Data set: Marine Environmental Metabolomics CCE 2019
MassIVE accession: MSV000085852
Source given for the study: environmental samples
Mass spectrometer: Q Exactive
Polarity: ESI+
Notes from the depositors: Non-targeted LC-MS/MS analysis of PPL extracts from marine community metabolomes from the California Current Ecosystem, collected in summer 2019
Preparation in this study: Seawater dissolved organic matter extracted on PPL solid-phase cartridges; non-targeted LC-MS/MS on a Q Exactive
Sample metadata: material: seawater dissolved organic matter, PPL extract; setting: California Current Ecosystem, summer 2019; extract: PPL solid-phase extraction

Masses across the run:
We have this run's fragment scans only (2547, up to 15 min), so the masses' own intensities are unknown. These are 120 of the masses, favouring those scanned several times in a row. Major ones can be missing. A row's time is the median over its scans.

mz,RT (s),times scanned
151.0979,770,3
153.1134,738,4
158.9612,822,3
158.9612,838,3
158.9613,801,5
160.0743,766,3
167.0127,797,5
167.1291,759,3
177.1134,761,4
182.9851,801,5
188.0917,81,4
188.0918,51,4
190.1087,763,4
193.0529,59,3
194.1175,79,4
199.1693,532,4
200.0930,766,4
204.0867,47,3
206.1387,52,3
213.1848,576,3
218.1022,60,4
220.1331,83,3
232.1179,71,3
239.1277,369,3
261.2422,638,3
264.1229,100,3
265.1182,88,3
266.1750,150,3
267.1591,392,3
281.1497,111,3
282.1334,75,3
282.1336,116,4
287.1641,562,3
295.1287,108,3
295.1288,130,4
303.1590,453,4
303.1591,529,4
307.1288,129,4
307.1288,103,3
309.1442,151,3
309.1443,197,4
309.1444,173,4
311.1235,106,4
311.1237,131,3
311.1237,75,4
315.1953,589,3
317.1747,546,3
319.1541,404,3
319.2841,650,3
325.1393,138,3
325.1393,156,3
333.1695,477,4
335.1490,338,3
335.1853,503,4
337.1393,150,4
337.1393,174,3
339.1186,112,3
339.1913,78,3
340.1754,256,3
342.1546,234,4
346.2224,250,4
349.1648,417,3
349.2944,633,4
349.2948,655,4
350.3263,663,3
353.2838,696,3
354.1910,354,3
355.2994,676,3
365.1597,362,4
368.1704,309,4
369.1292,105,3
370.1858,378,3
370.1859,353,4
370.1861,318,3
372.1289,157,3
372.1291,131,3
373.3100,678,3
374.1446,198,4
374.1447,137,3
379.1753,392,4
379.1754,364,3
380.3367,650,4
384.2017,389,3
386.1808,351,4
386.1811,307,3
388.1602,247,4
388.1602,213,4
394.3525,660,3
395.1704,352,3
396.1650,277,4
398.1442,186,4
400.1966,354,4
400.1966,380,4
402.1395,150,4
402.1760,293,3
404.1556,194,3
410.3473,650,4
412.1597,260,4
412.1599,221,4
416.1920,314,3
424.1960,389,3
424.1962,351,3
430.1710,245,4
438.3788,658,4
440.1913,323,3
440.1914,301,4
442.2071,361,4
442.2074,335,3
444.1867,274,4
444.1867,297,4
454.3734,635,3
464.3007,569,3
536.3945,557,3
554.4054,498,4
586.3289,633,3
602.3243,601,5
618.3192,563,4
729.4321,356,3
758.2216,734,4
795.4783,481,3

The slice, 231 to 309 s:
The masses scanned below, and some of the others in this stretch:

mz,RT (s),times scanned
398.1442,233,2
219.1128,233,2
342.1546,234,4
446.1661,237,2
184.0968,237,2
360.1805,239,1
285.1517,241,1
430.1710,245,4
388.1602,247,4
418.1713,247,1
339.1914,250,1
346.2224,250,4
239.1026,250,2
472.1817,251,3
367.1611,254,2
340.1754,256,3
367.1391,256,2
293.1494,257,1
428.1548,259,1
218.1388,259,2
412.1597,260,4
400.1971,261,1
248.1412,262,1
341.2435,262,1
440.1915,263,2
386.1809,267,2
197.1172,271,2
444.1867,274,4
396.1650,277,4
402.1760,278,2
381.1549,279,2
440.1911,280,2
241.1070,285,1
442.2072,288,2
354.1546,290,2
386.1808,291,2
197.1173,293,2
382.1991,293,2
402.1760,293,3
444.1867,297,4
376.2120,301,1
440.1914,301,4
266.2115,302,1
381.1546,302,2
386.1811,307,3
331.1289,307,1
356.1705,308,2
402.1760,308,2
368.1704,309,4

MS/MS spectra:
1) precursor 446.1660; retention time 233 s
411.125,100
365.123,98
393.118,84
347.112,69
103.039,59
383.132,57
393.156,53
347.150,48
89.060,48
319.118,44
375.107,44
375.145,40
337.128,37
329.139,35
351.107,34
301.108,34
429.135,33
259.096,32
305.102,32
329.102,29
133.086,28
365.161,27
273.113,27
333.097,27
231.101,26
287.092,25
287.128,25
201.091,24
C19H28NO11+; most likely C19H24O11 as [M+NH4]+. No structure assigned. Estimated probability 0.89.
Assigned peaks: m/z 89.060 C4H9O2+; m/z 103.039 C4H7O3+; m/z 201.091 C13H13O2+; m/z 231.101 C14H15O3+; m/z 273.113 C16H17O4+; m/z 287.092 C16H15O5+; m/z 287.128 C17H19O4+; m/z 301.108 C17H17O5+; m/z 305.102 C16H17O6+; m/z 319.118 C17H19O6+; m/z 329.102 C18H17O6+; m/z 333.097 C17H17O7+; m/z 337.128 C17H21O7+; m/z 347.112 C18H19O7+; m/z 351.107 C17H19O8+; m/z 365.123 C18H21O8+

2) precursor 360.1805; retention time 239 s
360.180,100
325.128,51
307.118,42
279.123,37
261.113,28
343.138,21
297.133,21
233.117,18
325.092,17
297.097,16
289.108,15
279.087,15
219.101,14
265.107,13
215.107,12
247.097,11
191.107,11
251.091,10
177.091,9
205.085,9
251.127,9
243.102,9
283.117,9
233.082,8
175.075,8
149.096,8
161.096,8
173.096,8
Fragments with one fitting formula: 149.096 C10H13O+.

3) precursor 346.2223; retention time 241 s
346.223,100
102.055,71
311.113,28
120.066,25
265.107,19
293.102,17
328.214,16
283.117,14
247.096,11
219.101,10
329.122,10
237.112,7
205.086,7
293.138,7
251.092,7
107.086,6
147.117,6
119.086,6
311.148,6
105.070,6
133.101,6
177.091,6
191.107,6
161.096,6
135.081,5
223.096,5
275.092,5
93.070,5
C17H32NO6+; most likely C17H31NO6 as [M+H]+. No structure assigned.

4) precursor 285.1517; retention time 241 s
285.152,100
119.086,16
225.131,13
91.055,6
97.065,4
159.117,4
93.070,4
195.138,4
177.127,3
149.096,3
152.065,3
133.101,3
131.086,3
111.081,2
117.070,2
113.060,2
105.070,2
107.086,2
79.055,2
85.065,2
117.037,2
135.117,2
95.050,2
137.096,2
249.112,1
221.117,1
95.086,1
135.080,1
Ion formula probably C15H25O3S+. Estimated probability 0.85.
Assigned peaks: m/z 79.055 C6H7+; m/z 85.065 C5H9O+; m/z 91.055 C7H7+; m/z 93.070 C7H9+; m/z 95.050 C6H7O+; m/z 95.086 C7H11+; m/z 97.065 C6H9O+; m/z 105.070 C8H9+; m/z 107.086 C8H11+; m/z 111.081 C7H11O+; m/z 113.060 C6H9O2+; m/z 117.037 C5H9OS+; m/z 117.070 C9H9+; m/z 119.086 C9H11+; m/z 131.086 C10H11+; m/z 135.080 C9H11O+; m/z 135.117 C10H15+; m/z 137.096 C9H13O+; m/z 149.096 C10H13O+; m/z 152.065 C9H12S+•; m/z 159.117 C12H15+; m/z 177.127 C12H17O+; m/z 195.138 C12H19O2+; m/z 225.131 C13H21OS+; m/z 285.152 precursor

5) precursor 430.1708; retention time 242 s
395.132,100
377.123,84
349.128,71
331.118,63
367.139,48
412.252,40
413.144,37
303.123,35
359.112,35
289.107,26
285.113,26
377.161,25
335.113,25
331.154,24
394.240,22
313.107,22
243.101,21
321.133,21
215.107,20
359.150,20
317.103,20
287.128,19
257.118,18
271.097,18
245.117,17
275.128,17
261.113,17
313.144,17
C19H28NO10+; most likely C19H24O10 as [M+NH4]+. No structure assigned. Estimated probability 0.97.
Assigned peaks: m/z 215.107 C14H15O2+; m/z 245.117 C15H17O3+; m/z 257.118 C16H17O3+; m/z 261.113 C15H17O4+; m/z 271.097 C16H15O4+; m/z 275.128 C16H19O4+; m/z 285.113 C17H17O4+; m/z 287.128 C17H19O4+; m/z 289.107 C16H17O5+; m/z 303.123 C17H19O5+; m/z 313.107 C18H17O5+; m/z 317.103 C17H17O6+; m/z 321.133 C17H21O6+; m/z 331.118 C18H19O6+; m/z 335.113 C17H19O7+; m/z 349.128 C18H21O7+; m/z 359.112 C19H19O7+; m/z 367.139 C18H23O8+; m/z 413.144 C19H25O10+

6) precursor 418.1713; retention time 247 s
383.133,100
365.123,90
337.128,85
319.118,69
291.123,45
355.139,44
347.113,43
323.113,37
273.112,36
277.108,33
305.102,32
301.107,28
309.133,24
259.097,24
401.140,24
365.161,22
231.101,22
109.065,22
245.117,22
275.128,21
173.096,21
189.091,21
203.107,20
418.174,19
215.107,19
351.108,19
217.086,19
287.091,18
C18H28NO10+; most likely C18H24O10 as [M+NH4]+. No structure assigned. Estimated probability 0.93.
Assigned peaks: m/z 109.065 C7H9O+; m/z 173.096 C12H13O+; m/z 189.091 C12H13O2+; m/z 203.107 C13H15O2+; m/z 215.107 C14H15O2+; m/z 217.086 C13H13O3+; m/z 259.097 C15H15O4+; m/z 273.112 C16H17O4+; m/z 275.128 C16H19O4+; m/z 277.108 C15H17O5+; m/z 287.091 C16H15O5+; m/z 291.123 C16H19O5+; m/z 301.107 C17H17O5+; m/z 305.102 C16H17O6+; m/z 319.118 C17H19O6+; m/z 323.113 C16H19O7+; m/z 337.128 C17H21O7+; m/z 347.113 C18H19O7+; m/z 351.108 C17H19O8+; m/z 355.139 C17H23O8+; m/z 365.123 C18H21O8+; m/z 418.174 precursor

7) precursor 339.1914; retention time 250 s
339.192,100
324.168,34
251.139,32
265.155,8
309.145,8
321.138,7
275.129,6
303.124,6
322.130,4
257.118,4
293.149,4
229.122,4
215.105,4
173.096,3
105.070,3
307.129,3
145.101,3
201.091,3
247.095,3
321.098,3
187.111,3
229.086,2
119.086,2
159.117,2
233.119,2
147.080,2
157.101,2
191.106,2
Ion formula probably C17H27N2O5+. This scan alone may not settle the call. Estimated probability 0.77.
Assigned peaks: m/z 105.070 C8H9+; m/z 119.086 C9H11+; m/z 147.080 C10H11O+; m/z 157.101 C12H13+; m/z 159.117 C12H15+; m/z 173.096 C12H13O+; m/z 187.111 C13H15O+; m/z 229.086 C14H13O3+; m/z 251.139 C13H19N2O3+; m/z 257.118 C16H17O3+; m/z 265.155 C14H21N2O3+; m/z 275.129 C16H19O4+; m/z 309.145 C15H21N2O5+; m/z 324.168 C16H24N2O5+•; m/z 339.192 precursor

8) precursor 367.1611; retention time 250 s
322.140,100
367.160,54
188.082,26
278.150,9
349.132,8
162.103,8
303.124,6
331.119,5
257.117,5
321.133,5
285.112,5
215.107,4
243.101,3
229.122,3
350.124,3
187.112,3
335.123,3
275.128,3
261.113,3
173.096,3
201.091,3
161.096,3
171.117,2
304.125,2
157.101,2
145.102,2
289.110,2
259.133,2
Ion formula probably C16H23N4O6+. This scan alone may not settle the call. Estimated probability 0.74.
Assigned peaks: m/z 162.103 C9H12N3+; m/z 188.082 C10H10N3O+; m/z 215.107 C14H15O2+; m/z 278.150 C14H20N3O3+; m/z 322.140 C15H20N3O5+; m/z 367.160 precursor

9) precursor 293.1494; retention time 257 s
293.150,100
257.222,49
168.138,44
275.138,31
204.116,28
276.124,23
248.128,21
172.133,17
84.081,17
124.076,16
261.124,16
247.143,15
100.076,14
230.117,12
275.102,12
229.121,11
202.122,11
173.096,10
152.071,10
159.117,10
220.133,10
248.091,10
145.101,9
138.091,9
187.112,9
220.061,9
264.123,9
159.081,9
C15H21N2O4+; most likely C15H20N2O4 as [M+H]+. No structure assigned. This scan alone may not settle the call. Estimated probability 0.82.
Assigned peaks: m/z 84.081 C5H10N+; m/z 100.076 C5H10NO+; m/z 124.076 C7H10NO+; m/z 138.091 C8H12NO+; m/z 152.071 C8H10NO2+; m/z 159.081 C11H11O+; m/z 159.117 C12H15+; m/z 168.138 C10H18NO+; m/z 172.133 C9H18NO2+; m/z 173.096 C12H13O+; m/z 187.112 C13H15O+; m/z 202.122 C13H16NO+; m/z 204.116 C13H16O2+•; m/z 220.061 C11H10NO4+; m/z 220.133 C13H18NO2+; m/z 230.117 C14H16NO2+; m/z 248.091 C13H14NO4+; m/z 248.128 C14H18NO3+; m/z 261.124 C14H17N2O3+; m/z 264.123 C14H18NO4+; m/z 276.124 C15H18NO4+; m/z 293.150 precursor

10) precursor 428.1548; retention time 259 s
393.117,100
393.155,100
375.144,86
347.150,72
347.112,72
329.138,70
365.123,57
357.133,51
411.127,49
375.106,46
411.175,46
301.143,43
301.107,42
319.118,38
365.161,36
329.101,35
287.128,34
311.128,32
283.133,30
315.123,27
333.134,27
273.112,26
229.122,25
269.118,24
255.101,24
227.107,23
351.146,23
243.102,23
C19H26NO10+; most likely C19H22O10 as [M+NH4]+. No structure assigned.

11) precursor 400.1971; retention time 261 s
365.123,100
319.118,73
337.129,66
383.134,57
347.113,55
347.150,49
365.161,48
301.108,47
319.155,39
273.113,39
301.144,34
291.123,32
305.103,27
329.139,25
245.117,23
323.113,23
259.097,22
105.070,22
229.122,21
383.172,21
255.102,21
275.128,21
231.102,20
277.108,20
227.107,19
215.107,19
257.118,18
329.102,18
C19H30NO8+; most likely C19H26O8 as [M+NH4]+. No structure assigned. Estimated probability 0.95.
Assigned peaks: m/z 105.070 C8H9+; m/z 215.107 C14H15O2+; m/z 255.102 C16H15O3+; m/z 257.118 C16H17O3+; m/z 273.113 C16H17O4+; m/z 275.128 C16H19O4+; m/z 291.123 C16H19O5+; m/z 301.108 C17H17O5+; m/z 301.144 C18H21O4+; m/z 305.103 C16H17O6+; m/z 319.118 C17H19O6+; m/z 319.155 C18H23O5+; m/z 323.113 C16H19O7+; m/z 329.139 C19H21O5+; m/z 337.129 C17H21O7+; m/z 347.150 C19H23O6+; m/z 365.161 C19H25O7+; m/z 383.172 C19H27O8+

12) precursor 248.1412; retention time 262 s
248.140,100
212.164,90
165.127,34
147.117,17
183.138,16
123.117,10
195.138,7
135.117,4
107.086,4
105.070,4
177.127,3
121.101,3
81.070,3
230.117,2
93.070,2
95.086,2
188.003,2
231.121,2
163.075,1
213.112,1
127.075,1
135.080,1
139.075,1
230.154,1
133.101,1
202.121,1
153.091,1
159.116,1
Mass differences fit HCl to 212.164. Fragments with one fitting formula: 165.127 C11H17O+, 147.117 C11H15+, 123.117 C9H15+. Candidate ion formulas, none certain: C12H23ClNO2+, score 0.08.

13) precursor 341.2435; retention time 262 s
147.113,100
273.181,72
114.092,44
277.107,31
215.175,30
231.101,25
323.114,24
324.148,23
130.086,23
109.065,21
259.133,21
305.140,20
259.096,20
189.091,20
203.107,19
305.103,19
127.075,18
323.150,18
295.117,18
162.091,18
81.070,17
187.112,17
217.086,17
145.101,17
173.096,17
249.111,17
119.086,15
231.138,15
Ion formula probably C18H33N2O4+. Estimated probability 0.67.
Assigned peaks: m/z 81.070 C6H9+; m/z 109.065 C7H9O+; m/z 114.092 C6H12NO+; m/z 119.086 C9H11+; m/z 127.075 C7H11O2+; m/z 130.086 C6H12NO2+; m/z 147.113 C6H15N2O2+; m/z 162.091 C10H12NO+; m/z 173.096 C12H13O+; m/z 187.112 C13H15O+; m/z 215.175 C11H23N2O2+; m/z 231.138 C15H19O2+; m/z 273.181 C13H25N2O4+

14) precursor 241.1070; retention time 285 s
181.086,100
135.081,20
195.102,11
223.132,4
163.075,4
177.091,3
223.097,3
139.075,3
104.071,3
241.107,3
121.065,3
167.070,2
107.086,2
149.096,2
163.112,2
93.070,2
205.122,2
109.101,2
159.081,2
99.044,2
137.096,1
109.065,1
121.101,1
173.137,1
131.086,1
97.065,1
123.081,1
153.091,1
C12H17O5+; most likely C12H16O5 as [M+H]+. No structure assigned. Estimated probability 0.93.
Assigned peaks: m/z 135.081 C9H11O+; m/z 181.086 C10H13O3+; m/z 195.102 C11H15O3+; m/z 241.107 precursor

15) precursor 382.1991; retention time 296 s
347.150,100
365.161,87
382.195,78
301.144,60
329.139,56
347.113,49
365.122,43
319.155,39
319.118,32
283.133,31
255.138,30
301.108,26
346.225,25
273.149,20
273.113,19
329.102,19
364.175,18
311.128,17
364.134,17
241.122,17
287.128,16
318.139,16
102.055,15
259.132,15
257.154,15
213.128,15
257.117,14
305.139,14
Reads as metal adduct ion. Estimated probability 0.63.

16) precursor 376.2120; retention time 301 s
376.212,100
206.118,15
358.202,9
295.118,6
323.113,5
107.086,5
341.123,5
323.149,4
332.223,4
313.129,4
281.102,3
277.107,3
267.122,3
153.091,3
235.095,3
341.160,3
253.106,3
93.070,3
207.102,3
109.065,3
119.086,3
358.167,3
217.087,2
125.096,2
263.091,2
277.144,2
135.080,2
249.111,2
C21H30NO5+; most likely C21H29NO5 as [M+H]+. No structure assigned. This scan alone may not settle the call. Estimated probability 0.71.
Assigned peaks: m/z 93.070 C7H9+; m/z 107.086 C8H11+; m/z 109.065 C7H9O+; m/z 119.086 C9H11+; m/z 125.096 C8H13O+; m/z 135.080 C9H11O+; m/z 153.091 C9H13O2+; m/z 206.118 C12H16NO2+; m/z 207.102 C12H15O3+; m/z 217.087 C13H13O3+; m/z 263.091 C14H15O5+; m/z 277.107 C15H17O5+; m/z 277.144 C16H21O4+; m/z 332.223 C20H30NO3+; m/z 358.202 C21H28NO4+; m/z 376.212 precursor

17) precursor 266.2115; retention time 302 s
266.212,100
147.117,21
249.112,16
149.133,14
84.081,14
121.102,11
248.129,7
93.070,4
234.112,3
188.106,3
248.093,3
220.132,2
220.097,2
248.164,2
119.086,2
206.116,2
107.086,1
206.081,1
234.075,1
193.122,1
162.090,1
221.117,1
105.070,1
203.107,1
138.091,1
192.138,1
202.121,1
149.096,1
Ion formula probably C16H28NO2+. Estimated probability 0.65.
Assigned peaks: m/z 84.081 C5H10N+; m/z 93.070 C7H9+; m/z 105.070 C8H9+; m/z 107.086 C8H11+; m/z 119.086 C9H11+; m/z 138.091 C8H12NO+; m/z 147.117 C11H15+; m/z 149.096 C10H13O+; m/z 149.133 C11H17+; m/z 192.138 C12H18NO+; m/z 193.122 C12H17O2+; m/z 266.212 precursor

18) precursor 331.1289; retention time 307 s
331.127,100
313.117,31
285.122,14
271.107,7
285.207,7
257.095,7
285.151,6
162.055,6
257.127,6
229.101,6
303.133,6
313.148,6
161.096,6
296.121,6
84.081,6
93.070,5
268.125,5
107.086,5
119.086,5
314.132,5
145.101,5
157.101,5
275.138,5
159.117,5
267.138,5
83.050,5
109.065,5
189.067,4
Fragments with one fitting formula: 161.096 C11H13O+, 159.117 C12H15+, 157.101 C12H13+, 119.086 C9H11+, 109.065 C7H9O+, 107.086 C8H11+, 93.070 C7H9+, 84.081 C5H10N+, 83.050 C5H7O+. Possible markers: 84.081 (lysine or pipecolate immonium).

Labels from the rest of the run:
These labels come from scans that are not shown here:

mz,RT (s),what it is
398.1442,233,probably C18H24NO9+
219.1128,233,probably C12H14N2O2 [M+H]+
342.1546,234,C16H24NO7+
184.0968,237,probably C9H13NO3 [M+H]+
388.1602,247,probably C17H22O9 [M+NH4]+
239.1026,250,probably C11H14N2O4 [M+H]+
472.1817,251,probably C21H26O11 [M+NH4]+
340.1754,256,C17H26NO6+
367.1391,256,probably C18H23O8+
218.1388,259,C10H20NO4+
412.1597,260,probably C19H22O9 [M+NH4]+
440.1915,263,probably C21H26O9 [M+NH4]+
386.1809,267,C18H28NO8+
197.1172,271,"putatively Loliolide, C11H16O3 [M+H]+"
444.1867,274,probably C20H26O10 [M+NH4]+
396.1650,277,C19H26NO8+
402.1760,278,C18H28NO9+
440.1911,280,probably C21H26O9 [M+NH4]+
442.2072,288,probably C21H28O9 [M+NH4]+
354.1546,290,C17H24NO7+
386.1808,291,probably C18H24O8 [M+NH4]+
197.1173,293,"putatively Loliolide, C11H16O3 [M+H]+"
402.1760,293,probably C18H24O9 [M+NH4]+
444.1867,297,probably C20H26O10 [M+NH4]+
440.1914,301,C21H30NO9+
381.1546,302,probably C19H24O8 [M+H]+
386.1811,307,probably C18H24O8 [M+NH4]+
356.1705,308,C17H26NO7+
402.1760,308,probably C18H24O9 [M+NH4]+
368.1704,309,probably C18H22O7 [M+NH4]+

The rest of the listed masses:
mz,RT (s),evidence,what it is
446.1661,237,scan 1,probably C19H24O11 [M+NH4]+
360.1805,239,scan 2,unassigned
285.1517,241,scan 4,tentatively C15H25O3S+
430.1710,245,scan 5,probably C19H24O10 [M+NH4]+
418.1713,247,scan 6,probably C18H24O10 [M+NH4]+
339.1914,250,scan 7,tentatively C17H27N2O5+
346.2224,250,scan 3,probably C17H31NO6 [M+H]+
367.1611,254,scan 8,tentatively C16H23N4O6+
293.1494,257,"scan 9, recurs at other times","probably C15H20N2O4 [M+H]+ (perhaps background, or a peak's tail)"
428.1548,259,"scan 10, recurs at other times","probably C19H22O10 [M+NH4]+ (perhaps background, or a peak's tail)"
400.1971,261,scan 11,probably C19H26O8 [M+NH4]+
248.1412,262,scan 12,unassigned
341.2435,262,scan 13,tentatively C18H33N2O4+
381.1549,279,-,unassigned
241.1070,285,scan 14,probably C12H16O5 [M+H]+
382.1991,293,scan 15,probably a metal adduct ion
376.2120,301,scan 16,probably C21H29NO5 [M+H]+
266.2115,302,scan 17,tentatively C16H28NO2+
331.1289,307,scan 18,unassigned